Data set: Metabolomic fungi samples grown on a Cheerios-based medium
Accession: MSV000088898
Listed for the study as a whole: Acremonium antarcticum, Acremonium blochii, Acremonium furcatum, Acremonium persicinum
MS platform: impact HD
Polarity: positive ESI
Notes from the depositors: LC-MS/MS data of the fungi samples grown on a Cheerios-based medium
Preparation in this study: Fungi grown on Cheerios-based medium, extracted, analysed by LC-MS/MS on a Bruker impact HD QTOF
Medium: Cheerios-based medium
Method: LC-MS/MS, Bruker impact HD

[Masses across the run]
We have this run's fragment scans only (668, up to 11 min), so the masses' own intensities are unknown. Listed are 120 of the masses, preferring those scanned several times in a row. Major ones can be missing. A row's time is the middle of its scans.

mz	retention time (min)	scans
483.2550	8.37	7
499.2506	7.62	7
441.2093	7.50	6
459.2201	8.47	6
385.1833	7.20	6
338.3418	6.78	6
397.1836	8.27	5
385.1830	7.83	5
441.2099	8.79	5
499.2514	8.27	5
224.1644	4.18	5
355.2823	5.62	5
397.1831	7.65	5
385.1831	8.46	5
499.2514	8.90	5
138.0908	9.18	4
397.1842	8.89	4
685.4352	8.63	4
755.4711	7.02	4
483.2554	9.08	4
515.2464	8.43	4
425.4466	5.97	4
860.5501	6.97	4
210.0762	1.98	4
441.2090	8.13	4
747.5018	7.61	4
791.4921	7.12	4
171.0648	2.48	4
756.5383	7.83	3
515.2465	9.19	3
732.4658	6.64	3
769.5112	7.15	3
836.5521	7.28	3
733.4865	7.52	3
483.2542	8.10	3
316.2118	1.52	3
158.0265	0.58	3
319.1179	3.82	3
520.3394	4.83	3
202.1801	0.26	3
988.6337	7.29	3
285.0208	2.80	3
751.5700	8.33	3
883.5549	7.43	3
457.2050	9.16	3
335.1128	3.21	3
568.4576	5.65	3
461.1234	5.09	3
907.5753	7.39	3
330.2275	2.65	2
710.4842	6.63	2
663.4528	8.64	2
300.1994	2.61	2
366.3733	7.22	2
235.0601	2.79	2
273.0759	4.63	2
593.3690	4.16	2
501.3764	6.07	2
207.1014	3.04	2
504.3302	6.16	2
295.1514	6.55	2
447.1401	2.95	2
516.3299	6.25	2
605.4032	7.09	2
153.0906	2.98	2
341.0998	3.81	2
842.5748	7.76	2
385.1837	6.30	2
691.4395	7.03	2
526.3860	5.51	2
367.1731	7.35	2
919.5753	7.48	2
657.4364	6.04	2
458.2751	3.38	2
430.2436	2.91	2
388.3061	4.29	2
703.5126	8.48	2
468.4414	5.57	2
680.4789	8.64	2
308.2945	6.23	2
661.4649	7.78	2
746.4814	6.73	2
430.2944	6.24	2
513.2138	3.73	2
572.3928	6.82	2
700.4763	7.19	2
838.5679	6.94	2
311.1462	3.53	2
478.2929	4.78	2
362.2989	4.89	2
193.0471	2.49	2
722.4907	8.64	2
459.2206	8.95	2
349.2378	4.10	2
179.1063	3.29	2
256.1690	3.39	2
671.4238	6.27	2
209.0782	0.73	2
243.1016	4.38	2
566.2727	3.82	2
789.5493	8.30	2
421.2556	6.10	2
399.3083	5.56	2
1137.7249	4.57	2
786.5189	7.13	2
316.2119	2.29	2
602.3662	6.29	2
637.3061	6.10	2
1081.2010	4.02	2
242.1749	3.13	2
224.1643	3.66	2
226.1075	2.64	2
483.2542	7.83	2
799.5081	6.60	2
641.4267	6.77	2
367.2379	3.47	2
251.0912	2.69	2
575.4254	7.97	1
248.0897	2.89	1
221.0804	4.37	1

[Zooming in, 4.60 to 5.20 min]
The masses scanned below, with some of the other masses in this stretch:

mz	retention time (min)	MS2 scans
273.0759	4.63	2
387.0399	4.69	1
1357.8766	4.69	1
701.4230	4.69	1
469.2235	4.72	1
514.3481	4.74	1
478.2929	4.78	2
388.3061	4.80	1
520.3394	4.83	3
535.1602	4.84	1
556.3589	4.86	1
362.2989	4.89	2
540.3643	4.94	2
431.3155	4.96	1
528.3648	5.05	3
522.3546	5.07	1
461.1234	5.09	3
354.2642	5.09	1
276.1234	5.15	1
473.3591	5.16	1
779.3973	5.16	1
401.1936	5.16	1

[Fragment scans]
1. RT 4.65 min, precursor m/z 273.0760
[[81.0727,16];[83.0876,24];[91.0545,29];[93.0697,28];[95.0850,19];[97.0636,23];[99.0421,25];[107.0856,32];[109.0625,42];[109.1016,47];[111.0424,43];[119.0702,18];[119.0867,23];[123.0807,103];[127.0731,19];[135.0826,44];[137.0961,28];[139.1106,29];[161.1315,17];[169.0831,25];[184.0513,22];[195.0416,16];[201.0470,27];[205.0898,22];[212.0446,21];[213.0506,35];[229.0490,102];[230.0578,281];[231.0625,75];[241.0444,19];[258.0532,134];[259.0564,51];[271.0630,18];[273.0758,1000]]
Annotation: Ion C15H13O5+, likely [M+H]+ of C15H12O5; structure open.

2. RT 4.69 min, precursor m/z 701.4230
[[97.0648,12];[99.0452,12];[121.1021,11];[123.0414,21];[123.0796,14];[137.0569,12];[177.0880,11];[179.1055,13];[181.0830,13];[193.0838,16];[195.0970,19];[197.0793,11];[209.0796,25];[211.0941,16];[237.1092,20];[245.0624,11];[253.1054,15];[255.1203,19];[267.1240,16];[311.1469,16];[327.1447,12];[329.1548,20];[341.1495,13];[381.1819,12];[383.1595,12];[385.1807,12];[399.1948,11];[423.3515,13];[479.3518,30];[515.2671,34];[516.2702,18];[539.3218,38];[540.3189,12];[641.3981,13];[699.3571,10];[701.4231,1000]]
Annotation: Tentative composition C38H62NaO10+.
Annotated peaks: 701.4231 = precursor | 539.3218 = C29H47O9+ | 516.2702 = C27H41NaO8+• | 479.3518 = C32H47O3+ | 311.1469 = C14H24NaO6+ | 255.1203 = C11H20NaO5+ | 245.0624 = C8H14NaO7+ | 237.1092 = C11H18NaO4+ | 211.0941 = C9H16NaO4+ | 209.0796 = C11H13O4+ | 193.0838 = C9H14NaO3+ | 181.0830 = C8H14NaO3+ | 179.1055 = C11H15O2+ | 177.0880 = C9H14NaO2+ | 137.0569 = C6H10NaO2+ | 97.0648 = C6H9O+
Structure candidates for C38H62O10 [M+Na]+, most likely first: Cumingianoside F, CC(=O)OCC1OC(OC2CC3C(C)(C)C(O)CCC3(C)C3CCC45CC4(CCC5C(C)CC(O)C4OC4(C)C)C23C)C(O)C(O)C1O (0.19) | other (0.81)

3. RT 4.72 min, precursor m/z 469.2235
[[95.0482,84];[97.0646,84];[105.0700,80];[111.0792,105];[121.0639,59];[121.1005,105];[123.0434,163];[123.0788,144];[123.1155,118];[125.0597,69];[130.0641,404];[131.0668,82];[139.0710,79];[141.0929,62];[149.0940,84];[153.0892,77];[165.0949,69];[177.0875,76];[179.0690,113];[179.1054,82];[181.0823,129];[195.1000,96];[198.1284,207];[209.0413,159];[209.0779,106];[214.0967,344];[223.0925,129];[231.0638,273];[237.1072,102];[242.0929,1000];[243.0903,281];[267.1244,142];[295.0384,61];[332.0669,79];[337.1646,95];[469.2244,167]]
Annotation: Tentative composition C28H29N4O3+.
Annotated peaks: 469.2244 = precursor | 337.1646 = C19H21N4O2+ | 267.1244 = C15H15N4O+ | 243.0903 = C17H11N2+ | 242.0929 = C15H14O3+• | 231.0638 = C11H9N3O3+• | 214.0967 = C12H12N3O+ | 179.1054 = C11H15O2+ | 179.0690 = C10H11O3+ | 130.0641 = C9H8N+ | 125.0597 = C7H9O2+ | 121.1005 = C9H13+ | 121.0639 = C8H9O+ | 105.0700 = C8H9+ | 97.0646 = C6H9O+ | 95.0482 = C6H7O+
Structure candidates for C28H28N4O3 [M+H]+, most likely first: 5-N-Acetylardeemin, C=CC(C)(C)C12CC3c4nc5ccccc5c(=O)n4C(C)C(=O)N3C1N(C(C)=O)c1ccccc12 (0.43) | other (0.57)

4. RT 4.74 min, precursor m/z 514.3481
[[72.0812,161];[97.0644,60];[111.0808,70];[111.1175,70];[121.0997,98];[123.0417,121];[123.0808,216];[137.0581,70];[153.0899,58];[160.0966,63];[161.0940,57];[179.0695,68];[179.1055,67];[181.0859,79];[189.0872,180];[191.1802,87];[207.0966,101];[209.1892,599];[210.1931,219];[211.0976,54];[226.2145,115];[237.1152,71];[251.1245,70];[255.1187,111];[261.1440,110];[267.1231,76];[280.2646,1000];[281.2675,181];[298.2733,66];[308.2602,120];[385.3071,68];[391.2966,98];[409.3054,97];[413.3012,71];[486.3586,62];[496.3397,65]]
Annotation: Fragments with one fitting formula: 160.0966 C7H14NO3+, 111.0808 C7H11O+, 97.0644 C6H9O+, 72.0812 C4H10N+.

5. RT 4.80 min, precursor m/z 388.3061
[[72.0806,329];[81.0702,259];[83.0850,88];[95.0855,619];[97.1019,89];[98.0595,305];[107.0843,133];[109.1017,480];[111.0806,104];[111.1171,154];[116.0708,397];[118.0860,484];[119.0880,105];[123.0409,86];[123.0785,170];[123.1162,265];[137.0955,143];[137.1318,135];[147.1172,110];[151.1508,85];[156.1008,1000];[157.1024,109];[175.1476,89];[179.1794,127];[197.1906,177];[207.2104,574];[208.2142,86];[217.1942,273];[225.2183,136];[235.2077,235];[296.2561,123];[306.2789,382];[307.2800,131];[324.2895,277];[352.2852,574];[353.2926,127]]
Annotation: Ion C21H42NO5+, likely [M+H]+ of C21H41NO5; structure open.
Annotated peaks: 352.2852 = C21H38NO3+ | 324.2895 = C20H38NO2+ | 306.2789 = C20H36NO+ | 207.2104 = C15H27+ | 179.1794 = C13H23+ | 175.1476 = C13H19+ | 156.1008 = C8H14NO2+ | 147.1172 = C11H15+ | 137.1318 = C10H17+ | 137.0955 = C9H13O+ | 123.1162 = C9H15+ | 118.0860 = C5H12NO2+ | 116.0708 = C5H10NO2+ | 111.1171 = C8H15+ | 111.0806 = C7H11O+ | 109.1017 = C8H13+ | 107.0843 = C8H11+ | 98.0595 = C5H8NO+ | 97.1019 = C7H13+ | 95.0855 = C7H11+ | 83.0850 = C6H11+ | 81.0702 = C6H9+ | 72.0806 = C4H10N+

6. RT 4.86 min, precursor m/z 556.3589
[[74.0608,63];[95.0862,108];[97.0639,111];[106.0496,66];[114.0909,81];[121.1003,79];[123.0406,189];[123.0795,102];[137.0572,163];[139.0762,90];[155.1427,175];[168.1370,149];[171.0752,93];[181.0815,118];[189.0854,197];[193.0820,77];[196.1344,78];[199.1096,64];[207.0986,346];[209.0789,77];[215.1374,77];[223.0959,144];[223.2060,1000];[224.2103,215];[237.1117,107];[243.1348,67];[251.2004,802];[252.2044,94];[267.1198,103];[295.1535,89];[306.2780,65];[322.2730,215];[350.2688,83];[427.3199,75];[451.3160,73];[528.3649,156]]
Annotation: Fragments with one fitting formula: 155.1427 C10H19O+, 114.0909 C6H12NO+, 106.0496 C3H8NO3+.

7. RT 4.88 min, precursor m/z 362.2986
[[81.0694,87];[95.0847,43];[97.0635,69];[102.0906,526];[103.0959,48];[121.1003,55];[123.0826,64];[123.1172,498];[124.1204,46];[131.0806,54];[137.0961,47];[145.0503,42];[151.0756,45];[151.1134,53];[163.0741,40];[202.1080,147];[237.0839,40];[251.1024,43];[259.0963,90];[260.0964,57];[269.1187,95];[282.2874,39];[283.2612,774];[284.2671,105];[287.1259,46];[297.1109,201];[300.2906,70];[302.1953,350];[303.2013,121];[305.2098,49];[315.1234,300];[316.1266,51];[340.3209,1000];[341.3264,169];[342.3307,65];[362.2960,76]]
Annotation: Fragments with one fitting formula: 131.0806 C5H11N2O2+, 81.0694 C6H9+.

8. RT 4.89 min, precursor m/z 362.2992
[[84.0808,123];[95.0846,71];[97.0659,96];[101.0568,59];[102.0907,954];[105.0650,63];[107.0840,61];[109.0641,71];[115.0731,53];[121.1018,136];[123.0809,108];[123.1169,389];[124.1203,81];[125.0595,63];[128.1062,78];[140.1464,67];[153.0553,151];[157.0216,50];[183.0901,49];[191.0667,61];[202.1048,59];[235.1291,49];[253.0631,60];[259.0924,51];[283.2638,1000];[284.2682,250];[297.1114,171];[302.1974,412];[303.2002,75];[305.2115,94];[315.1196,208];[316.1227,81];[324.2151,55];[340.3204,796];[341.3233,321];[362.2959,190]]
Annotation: Fragments with one fitting formula: 125.0595 C7H9O2+, 123.1169 C9H15+, 84.0808 C5H10N+.

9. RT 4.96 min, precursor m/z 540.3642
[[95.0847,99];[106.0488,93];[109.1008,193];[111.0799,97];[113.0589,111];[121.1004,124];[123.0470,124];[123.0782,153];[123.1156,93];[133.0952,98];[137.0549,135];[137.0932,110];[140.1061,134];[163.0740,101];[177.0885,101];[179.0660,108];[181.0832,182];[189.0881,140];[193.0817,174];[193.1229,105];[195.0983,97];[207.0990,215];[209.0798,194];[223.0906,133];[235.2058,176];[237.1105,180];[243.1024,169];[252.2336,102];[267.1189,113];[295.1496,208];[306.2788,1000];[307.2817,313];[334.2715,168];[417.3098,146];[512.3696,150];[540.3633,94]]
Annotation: Mass differences fit CO to 512.3696. Fragments with one fitting formula: 121.1004 C9H13+, 111.0799 C7H11O+, 109.1008 C8H13+, 95.0847 C7H11+.

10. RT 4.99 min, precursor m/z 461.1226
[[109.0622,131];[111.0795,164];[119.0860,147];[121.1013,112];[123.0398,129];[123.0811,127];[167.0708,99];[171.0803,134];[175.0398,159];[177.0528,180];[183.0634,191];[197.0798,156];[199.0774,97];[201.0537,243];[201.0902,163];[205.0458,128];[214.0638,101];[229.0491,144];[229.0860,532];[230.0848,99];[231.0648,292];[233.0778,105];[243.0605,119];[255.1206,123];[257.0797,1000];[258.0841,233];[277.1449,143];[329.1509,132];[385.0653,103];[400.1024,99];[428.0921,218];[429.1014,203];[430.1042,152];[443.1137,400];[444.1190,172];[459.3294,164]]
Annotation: Tentative composition C26H21O8+.
Annotated peaks: 430.1042 = C25H18O7+• | 257.0797 = C15H13O4+ | 231.0648 = C13H11O4+ | 229.0860 = C14H13O3+ | 229.0491 = C13H9O4+ | 201.0902 = C13H13O2+ | 201.0537 = C12H9O3+ | 197.0798 = C10H13O4+ | 171.0803 = C12H11O+ | 167.0708 = C9H11O3+ | 119.0860 = C9H11+ | 111.0795 = C7H11O+

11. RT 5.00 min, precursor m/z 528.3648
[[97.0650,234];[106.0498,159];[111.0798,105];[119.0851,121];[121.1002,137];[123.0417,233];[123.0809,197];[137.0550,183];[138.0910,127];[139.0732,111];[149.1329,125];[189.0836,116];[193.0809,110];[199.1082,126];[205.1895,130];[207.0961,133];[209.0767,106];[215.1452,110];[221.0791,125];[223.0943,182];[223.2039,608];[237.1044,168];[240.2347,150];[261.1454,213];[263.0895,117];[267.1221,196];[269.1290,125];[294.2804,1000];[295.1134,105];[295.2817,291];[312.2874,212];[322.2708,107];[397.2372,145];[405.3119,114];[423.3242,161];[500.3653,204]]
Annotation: Tentative composition C27H50N3O7+. This scan alone may not settle the call.

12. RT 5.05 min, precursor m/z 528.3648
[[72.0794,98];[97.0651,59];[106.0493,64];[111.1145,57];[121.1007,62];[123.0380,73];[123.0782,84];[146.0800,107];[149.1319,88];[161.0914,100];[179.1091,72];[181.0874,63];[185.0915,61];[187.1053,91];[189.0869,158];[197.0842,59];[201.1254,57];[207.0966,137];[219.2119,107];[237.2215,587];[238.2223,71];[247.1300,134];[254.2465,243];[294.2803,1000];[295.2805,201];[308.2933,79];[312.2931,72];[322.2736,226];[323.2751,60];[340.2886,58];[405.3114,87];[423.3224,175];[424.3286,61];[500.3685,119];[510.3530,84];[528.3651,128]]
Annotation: Tentative composition C27H50N3O7+.
Annotated peaks: 528.3651 = precursor | 510.3530 = C27H48N3O6+ | 500.3685 = C26H50N3O6+ | 423.3224 = C24H43N2O4+ | 405.3114 = C24H41N2O3+ | 322.2736 = C20H36NO2+ | 308.2933 = C20H38NO+ | 254.2465 = C16H32NO+ | 237.2215 = C16H29O+ | 207.0966 = C7H15N2O5+ | 189.0869 = C7H13N2O4+ | 185.0915 = C8H13N2O3+ | 161.0914 = C6H13N2O3+ | 149.1319 = C11H17+ | 146.0800 = C6H12NO3+ | 121.1007 = C9H13+ | 106.0493 = C3H8NO3+ | 97.0651 = C6H9O+

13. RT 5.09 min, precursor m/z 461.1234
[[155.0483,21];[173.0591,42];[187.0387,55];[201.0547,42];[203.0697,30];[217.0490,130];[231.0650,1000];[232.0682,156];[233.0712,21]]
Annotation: Tentative composition C26H21O8+.
Annotated peaks: 231.0650 = C13H11O4+ | 217.0490 = C12H9O4+ | 201.0547 = C12H9O3+ | 187.0387 = C11H7O3+ | 173.0591 = C11H9O2+

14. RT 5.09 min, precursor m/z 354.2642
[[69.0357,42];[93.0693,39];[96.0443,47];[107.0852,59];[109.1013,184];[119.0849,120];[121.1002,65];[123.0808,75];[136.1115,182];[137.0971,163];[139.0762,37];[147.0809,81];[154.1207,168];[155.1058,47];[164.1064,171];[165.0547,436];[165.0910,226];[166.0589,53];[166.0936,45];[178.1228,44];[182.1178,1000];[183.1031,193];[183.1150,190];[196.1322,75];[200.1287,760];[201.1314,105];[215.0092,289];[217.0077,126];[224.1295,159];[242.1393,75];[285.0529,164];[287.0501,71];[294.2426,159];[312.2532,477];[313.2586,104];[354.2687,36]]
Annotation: Composition C20H36NO4+; not identified further.
Annotated peaks: 312.2532 = C18H34NO3+ | 294.2426 = C18H32NO2+ | 200.1287 = C10H18NO3+ | 196.1322 = C11H18NO2+ | 183.1031 = C13H13N+• | 182.1178 = C10H16NO2+ | 178.1228 = C11H16NO+ | 165.0910 = C10H13O2+ | 165.0547 = C9H9O3+ | 164.1064 = C10H14NO+ | 155.1058 = C9H15O2+ | 147.0809 = C10H11O+ | 136.1115 = C9H14N+ | 121.1002 = C9H13+ | 119.0849 = C9H11+ | 109.1013 = C8H13+ | 107.0852 = C8H11+ | 96.0443 = C5H6NO+

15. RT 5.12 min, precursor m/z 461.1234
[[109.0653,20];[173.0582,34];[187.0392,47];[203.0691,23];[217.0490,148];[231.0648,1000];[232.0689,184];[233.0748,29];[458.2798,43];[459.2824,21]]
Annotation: Tentative composition C26H21O8+.
Annotated peaks: 231.0648 = C13H11O4+ | 217.0490 = C12H9O4+ | 187.0392 = C11H7O3+

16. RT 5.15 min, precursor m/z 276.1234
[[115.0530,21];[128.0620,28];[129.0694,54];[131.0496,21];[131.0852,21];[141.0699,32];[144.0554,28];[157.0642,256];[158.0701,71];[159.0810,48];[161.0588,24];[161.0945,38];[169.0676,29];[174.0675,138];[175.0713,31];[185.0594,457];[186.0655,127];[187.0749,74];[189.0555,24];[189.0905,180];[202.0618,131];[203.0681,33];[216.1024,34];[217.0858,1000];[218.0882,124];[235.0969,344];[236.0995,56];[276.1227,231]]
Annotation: Composition C15H18NO4+; not identified further.
Annotated peaks: 276.1227 = precursor | 235.0969 = C13H15O4+ | 217.0858 = C13H13O3+ | 202.0618 = C12H10O3+• | 189.0905 = C12H13O2+ | 187.0749 = C12H11O2+ | 185.0594 = C12H9O2+ | 174.0675 = C11H10O2+• | 159.0810 = C11H11O+ | 157.0642 = C11H9O+ | 129.0694 = C10H9+

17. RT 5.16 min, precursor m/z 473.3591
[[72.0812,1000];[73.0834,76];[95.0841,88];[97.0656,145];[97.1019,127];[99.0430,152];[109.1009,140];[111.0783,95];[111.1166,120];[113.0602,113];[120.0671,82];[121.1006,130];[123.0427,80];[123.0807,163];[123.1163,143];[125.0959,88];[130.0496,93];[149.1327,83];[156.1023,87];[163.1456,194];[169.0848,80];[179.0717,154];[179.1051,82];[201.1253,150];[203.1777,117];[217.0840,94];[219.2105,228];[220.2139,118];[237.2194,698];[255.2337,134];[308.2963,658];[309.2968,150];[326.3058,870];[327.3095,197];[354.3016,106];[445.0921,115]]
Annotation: Fragments with one fitting formula: 149.1327 C11H17+, 130.0496 C5H8NO3+, 125.0959 C8H13O+, 123.1163 C9H15+, 121.1006 C9H13+, 111.1166 C8H15+, 109.1009 C8H13+, 72.0812 C4H10N+.

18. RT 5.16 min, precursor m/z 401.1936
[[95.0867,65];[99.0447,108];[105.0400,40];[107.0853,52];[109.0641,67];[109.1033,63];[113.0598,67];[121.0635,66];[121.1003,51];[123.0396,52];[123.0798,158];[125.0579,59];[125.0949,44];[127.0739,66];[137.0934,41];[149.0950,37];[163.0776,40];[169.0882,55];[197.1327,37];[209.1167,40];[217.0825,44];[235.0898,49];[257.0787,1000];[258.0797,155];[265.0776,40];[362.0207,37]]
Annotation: Tentative composition C21H30NaO6+.
Annotated peaks: 257.0787 = C13H14NaO4+ | 217.0825 = C11H14NaO3+ | 137.0934 = C7H14NaO+ | 125.0949 = C8H13O+ | 125.0579 = C5H10NaO2+ | 121.1003 = C9H13+ | 113.0598 = C6H9O2+ | 109.0641 = C7H9O+ | 107.0853 = C8H11+ | 99.0447 = C5H7O2+
Structure candidates for C21H30O6 [M+Na]+, most likely first: CCCCCCCCCC(=CC1=C(C)C(=O)C(OC)=C(OC)C1=O)C(=O)O (0.10) | other (0.90)

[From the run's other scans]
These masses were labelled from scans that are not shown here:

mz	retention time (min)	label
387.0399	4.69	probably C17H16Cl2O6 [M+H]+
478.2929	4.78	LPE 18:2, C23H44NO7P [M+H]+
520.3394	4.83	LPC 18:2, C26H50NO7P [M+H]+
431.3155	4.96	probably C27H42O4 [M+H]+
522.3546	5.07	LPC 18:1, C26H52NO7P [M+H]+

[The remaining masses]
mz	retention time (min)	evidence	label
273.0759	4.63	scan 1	probably C15H12O5 [M+H]+
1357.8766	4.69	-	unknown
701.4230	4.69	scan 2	tentatively C38H62NaO10+
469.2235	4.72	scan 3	tentatively C28H29N4O3+
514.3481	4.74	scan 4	unknown
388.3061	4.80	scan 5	probably C21H41NO5 [M+H]+
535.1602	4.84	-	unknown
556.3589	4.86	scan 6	unknown
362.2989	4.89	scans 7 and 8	unknown
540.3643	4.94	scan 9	unknown
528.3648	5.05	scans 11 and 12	tentatively C27H50N3O7+
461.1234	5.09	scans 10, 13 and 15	tentatively C26H21O8+
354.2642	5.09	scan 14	C20H36NO4+
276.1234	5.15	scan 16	C15H18NO4+
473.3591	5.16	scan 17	unknown
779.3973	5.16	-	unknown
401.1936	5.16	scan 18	tentatively C21H30NaO6+